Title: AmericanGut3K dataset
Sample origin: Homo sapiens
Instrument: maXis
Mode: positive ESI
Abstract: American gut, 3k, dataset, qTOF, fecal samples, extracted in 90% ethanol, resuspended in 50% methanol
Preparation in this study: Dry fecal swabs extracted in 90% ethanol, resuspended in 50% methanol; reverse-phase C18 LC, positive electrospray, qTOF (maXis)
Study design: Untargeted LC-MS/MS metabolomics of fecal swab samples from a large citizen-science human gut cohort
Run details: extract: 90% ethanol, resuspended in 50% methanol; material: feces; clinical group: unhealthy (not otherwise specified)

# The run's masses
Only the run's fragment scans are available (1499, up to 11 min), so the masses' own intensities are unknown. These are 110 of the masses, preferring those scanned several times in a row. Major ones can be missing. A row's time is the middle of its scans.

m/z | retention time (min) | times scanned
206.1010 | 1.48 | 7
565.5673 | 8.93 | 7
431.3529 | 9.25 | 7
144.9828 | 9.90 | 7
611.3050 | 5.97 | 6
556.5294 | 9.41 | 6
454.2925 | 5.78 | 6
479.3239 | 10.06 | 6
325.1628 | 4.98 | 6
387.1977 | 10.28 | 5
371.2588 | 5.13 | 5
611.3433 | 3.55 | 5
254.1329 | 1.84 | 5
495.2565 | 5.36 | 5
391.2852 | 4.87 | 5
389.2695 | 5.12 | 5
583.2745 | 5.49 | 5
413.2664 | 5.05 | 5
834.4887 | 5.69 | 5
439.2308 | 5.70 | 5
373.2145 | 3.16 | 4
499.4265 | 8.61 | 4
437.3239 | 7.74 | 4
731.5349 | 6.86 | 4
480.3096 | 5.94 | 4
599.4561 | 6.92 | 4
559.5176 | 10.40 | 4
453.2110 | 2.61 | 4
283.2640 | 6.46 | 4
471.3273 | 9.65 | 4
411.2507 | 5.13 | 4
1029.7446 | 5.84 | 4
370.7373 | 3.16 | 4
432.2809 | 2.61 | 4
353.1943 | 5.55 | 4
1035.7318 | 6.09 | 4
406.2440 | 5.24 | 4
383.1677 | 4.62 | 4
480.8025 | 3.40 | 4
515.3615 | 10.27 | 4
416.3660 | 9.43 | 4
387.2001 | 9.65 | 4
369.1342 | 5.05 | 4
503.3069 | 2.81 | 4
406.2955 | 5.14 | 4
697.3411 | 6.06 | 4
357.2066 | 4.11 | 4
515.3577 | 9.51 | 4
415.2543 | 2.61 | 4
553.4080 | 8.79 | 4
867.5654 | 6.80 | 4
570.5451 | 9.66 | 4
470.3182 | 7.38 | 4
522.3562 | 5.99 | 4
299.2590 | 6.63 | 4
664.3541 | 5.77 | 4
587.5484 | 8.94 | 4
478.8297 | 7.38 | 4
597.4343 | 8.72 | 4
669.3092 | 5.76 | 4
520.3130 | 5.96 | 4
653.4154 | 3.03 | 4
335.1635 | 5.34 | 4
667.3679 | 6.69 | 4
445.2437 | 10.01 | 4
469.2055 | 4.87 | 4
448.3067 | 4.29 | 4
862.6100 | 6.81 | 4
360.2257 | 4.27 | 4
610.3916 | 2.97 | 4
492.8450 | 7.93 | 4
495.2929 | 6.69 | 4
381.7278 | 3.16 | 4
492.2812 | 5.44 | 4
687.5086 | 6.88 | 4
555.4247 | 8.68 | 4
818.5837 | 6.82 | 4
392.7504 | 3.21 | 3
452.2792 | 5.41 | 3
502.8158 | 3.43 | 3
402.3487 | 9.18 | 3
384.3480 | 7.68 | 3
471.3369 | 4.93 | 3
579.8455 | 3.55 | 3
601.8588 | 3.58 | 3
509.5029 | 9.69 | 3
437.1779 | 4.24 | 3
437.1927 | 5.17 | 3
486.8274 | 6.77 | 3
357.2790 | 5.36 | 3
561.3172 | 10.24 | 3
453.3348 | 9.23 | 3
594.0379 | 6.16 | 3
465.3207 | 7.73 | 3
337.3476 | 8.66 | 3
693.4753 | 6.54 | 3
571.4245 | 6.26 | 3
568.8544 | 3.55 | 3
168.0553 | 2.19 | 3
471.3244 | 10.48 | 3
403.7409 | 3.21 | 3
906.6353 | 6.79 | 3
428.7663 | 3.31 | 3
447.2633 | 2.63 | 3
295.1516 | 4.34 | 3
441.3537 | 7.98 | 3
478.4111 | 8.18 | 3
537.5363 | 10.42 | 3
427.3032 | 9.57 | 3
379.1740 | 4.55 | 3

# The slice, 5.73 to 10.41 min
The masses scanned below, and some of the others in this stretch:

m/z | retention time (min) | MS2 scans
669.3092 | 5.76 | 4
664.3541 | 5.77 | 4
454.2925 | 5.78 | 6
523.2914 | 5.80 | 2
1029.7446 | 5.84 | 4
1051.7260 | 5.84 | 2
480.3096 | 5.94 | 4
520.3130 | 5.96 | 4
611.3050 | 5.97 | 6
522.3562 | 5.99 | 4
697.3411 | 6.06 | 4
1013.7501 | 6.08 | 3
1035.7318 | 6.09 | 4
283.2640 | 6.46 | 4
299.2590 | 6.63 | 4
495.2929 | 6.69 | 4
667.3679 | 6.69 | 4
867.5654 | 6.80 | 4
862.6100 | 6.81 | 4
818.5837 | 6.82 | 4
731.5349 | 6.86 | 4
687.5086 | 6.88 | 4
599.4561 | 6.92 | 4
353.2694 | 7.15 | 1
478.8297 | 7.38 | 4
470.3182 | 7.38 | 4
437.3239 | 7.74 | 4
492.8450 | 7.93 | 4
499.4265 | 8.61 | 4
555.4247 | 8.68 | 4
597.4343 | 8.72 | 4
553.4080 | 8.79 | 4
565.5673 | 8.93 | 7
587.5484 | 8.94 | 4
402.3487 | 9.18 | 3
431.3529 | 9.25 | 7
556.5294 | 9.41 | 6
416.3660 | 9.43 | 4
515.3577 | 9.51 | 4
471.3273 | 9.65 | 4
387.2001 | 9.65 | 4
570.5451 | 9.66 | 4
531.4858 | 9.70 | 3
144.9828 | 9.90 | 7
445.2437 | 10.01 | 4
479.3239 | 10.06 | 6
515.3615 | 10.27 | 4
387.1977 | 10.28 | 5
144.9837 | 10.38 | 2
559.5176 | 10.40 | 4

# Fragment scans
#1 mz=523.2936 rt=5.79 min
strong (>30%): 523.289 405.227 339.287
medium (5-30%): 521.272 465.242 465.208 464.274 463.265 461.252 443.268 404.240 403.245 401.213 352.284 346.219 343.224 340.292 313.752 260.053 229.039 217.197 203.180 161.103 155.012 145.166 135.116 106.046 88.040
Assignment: Best ion formula, uncertain: C28H43O9+. This scan alone may not settle the call.
Peaks: 135.116 C10H15+; 203.180 C15H23+; 260.053 C10H12O8+•; 339.287 C21H39O3+; 343.224 C22H31O3+; 403.245 C24H35O5+; 405.227 C23H33O6+; 461.252 C26H37O7+; 463.265 C26H39O7+; 464.274 C26H40O7+•; 465.208 C24H33O9+; 523.289 precursor

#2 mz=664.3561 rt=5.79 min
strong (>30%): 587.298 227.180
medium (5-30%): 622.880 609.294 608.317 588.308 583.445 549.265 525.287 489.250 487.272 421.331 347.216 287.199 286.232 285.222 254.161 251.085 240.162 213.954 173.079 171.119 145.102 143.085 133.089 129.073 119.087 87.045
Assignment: Best ion formula, uncertain: C31H54NO14+. This ion alone may not settle the call.

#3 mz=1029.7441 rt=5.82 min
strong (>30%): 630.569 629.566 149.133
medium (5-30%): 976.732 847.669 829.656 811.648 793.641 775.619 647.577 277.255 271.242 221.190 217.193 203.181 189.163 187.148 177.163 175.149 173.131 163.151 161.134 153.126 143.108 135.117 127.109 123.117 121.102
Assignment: Best ion formula, uncertain: C57H105O15+.

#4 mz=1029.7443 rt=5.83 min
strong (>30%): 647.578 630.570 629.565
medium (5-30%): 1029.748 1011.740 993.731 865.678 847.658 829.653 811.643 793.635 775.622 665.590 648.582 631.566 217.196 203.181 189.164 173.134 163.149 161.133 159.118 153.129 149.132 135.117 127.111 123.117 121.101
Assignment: Fragments with one fitting formula: 163.149 C12H19+, 161.133 C12H17+, 149.132 C11H17+, 135.117 C10H15+, 123.117 C9H15+, 121.101 C9H13+.

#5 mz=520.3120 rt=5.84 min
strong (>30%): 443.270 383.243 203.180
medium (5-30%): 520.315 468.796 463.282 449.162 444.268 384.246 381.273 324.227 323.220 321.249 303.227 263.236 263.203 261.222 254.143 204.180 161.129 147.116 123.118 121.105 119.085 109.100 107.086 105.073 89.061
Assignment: Best ion formula, uncertain: C25H46NO10+. This scan alone may not settle the call.
Peaks: 107.086 C8H11+; 109.100 C8H13+; 119.085 C9H11+; 147.116 C11H15+; 203.180 C15H23+; 261.222 C18H29O+; 263.236 C18H31O+; 323.220 C19H31O4+; 383.243 C21H35O6+; 444.268 C23H40O8+•; 520.315 precursor

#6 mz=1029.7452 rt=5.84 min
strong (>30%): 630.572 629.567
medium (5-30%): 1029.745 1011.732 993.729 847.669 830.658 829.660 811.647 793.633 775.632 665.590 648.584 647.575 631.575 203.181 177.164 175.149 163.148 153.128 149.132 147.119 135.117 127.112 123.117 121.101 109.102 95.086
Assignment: Best ion formula, uncertain: C57H105O15+.
Peaks: 95.086 C7H11+; 109.102 C8H13+; 121.101 C9H13+; 123.117 C9H15+; 127.112 C8H15O+; 135.117 C10H15+; 149.132 C11H17+; 153.128 C10H17O+; 163.148 C12H19+; 177.164 C13H21+; 629.567 C38H77O6+; 775.632 C44H87O10+; 793.633 C44H89O11+; 811.647 C44H91O12+; 830.658 C51H90O8+•; 847.669 C51H91O9+; 1011.732 C57H103O14+; 1029.745 precursor

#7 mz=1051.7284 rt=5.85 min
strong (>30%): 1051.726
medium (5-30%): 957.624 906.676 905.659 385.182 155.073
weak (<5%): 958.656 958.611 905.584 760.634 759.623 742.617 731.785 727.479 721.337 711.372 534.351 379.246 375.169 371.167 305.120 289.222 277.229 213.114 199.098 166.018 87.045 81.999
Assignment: Fragments with one fitting formula: 87.045 C4H7O2+.

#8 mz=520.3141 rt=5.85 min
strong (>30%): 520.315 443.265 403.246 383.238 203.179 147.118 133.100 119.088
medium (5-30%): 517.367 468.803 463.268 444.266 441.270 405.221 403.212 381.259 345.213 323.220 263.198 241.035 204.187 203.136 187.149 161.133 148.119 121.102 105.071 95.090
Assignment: Fragments with one fitting formula: 161.133 C12H17+, 105.071 C8H9+.

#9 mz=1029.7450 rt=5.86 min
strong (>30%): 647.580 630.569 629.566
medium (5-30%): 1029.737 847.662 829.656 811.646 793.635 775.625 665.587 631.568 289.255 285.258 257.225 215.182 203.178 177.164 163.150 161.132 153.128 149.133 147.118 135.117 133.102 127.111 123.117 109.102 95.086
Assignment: Fragments with one fitting formula: 161.132 C12H17+, 149.133 C11H17+, 135.117 C10H15+, 123.117 C9H15+, 95.086 C7H11+.

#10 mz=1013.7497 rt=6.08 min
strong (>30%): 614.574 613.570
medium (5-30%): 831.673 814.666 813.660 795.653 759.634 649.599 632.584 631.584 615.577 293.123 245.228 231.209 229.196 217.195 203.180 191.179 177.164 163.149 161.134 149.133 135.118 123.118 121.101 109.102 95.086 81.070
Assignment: Fragments with one fitting formula: 149.133 C11H17+, 135.118 C10H15+, 121.101 C9H13+, 95.086 C7H11+, 81.070 C6H9+.

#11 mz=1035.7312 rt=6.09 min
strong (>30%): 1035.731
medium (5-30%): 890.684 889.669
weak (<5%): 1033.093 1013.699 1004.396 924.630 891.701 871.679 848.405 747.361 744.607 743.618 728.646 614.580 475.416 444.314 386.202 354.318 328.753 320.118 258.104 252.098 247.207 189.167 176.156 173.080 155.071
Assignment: Neutral losses: C6H10O4 to 889.669. Fragments with one fitting formula: 155.071 C8H11O3+.

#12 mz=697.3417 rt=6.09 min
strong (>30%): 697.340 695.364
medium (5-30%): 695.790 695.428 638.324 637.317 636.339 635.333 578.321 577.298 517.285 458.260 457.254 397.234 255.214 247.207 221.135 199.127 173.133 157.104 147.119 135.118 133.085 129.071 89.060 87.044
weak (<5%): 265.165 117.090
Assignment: Best ion formula, uncertain: C33H54NaO14+. This scan alone may not settle the call.
Peaks: 87.044 C4H7O2+; 89.060 C4H9O2+; 117.090 C6H13O2+; 173.133 C13H17+; 265.165 C12H25O6+; 397.234 C23H34NaO4+; 457.254 C25H38NaO6+; 458.260 C25H39NaO6+•; 517.285 C22H45O13+; 637.317 C31H50NaO12+; 638.324 C31H51NaO12+•; 697.340 precursor

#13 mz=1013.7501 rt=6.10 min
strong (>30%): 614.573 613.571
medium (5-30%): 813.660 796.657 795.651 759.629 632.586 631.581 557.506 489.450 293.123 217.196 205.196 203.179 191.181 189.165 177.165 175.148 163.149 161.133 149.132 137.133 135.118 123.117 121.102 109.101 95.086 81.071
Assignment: Fragments with one fitting formula: 163.149 C12H19+, 161.133 C12H17+, 149.132 C11H17+, 137.133 C10H17+, 123.117 C9H15+, 121.102 C9H13+, 109.101 C8H13+, 95.086 C7H11+.

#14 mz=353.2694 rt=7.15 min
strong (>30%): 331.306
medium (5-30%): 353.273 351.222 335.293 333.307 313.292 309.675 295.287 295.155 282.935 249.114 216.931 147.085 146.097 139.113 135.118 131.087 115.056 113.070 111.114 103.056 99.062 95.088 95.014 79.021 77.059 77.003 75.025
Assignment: Fragments with one fitting formula: 146.097 C10H12N+, 77.059 C3H9O2+.

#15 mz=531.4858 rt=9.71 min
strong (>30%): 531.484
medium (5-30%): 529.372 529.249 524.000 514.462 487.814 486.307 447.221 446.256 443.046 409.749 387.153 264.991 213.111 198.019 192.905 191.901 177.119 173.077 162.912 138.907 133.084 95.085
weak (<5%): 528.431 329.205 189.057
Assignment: Best ion formula, uncertain: C32H64N2NaO2+. This ion alone may not settle the call.

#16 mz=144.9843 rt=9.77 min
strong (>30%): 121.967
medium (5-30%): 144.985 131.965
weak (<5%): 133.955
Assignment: Reads as inorganic or metal-containing ion.

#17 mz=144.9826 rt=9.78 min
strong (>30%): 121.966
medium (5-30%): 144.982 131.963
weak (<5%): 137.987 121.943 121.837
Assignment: Best ion formula, uncertain: C5H2N2NaS+. Much of the strong signal is not assigned to this ion.

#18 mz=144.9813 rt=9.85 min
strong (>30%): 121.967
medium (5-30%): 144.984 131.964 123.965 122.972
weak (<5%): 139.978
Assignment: Reads as inorganic or metal-containing ion.

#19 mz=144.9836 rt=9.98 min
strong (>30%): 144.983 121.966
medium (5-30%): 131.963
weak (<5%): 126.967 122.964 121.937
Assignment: Reads as inorganic or metal-containing ion.

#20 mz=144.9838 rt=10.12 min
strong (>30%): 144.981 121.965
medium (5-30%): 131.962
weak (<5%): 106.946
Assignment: Reads as inorganic or metal-containing ion.

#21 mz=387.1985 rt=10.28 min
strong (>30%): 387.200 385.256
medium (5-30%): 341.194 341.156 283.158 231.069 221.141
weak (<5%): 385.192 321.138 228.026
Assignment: Neutral losses: CH2O2 to 341.194, C2H6O to 341.156.

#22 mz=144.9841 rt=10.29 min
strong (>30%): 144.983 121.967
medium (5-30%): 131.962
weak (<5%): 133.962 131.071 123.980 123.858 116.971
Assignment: Best ion formula, uncertain: C5H2N2NaS+. This scan alone may not settle the call. Much of the strong signal is not assigned to this ion.

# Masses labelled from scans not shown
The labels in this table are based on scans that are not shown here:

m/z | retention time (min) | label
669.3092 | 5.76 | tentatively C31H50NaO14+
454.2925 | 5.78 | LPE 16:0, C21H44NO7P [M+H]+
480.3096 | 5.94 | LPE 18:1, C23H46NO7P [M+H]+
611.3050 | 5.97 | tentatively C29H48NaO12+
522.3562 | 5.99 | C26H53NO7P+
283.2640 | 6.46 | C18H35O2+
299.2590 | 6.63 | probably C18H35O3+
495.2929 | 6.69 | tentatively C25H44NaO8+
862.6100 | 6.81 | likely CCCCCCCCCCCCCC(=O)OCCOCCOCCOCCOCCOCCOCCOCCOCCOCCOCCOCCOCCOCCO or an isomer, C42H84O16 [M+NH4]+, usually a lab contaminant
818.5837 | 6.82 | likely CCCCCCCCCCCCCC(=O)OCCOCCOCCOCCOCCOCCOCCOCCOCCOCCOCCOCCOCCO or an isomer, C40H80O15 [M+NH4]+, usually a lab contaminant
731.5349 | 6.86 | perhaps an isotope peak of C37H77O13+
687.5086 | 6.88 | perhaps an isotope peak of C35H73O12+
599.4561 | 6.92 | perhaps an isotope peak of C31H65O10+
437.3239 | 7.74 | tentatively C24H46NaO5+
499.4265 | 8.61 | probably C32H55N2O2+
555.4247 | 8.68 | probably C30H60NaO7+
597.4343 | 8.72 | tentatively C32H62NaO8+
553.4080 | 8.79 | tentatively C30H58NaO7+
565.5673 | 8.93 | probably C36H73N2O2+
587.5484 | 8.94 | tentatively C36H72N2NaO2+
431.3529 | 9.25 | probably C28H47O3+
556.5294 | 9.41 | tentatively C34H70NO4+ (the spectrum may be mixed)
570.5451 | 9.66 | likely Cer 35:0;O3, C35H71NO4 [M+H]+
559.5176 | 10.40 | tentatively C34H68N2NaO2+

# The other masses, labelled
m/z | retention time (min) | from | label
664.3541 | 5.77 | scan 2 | tentatively C31H54NO14+
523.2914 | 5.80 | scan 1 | tentatively C28H43O9+
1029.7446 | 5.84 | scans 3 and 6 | tentatively C57H105O15+
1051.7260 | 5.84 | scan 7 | not assigned
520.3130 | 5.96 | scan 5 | tentatively C25H46NO10+
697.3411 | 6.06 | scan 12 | tentatively C33H54NaO14+
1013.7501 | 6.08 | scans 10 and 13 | not assigned
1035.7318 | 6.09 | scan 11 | not assigned
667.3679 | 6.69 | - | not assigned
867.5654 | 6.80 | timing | probably [M+Na]+ of the molecule that gives 862.6100 (C42H84O16), usually a lab contaminant
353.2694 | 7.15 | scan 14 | not assigned
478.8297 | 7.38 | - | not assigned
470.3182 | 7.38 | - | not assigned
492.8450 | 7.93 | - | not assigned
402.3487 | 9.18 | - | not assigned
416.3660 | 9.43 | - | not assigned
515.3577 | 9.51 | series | probably an ethoxylated polymer, in a series 44.026 Da apart in neutral mass
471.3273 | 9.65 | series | probably an ethoxylated polymer, in a series 44.026 Da apart in neutral mass
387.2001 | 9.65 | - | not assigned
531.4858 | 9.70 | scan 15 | tentatively C32H64N2NaO2+
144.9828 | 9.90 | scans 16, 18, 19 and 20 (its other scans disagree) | probably an inorganic or metal-containing ion
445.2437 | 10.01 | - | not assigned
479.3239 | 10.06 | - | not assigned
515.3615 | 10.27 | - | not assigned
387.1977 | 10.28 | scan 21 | not assigned
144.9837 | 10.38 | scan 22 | tentatively C5H2N2NaS+ (the spectrum may be mixed)

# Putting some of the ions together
- At 6.81 min, 2 masses probably come from one molecule, likely CCCCCCCCCCCCCC(=O)OCCOCCOCCOCCOCCOCCOCCOCCOCCOCCOCCOCCOCCOCCO or an isomer (C42H84O16), usually a lab contaminant: 862.6100 [M+NH4]+ and 867.5654 [M+Na]+.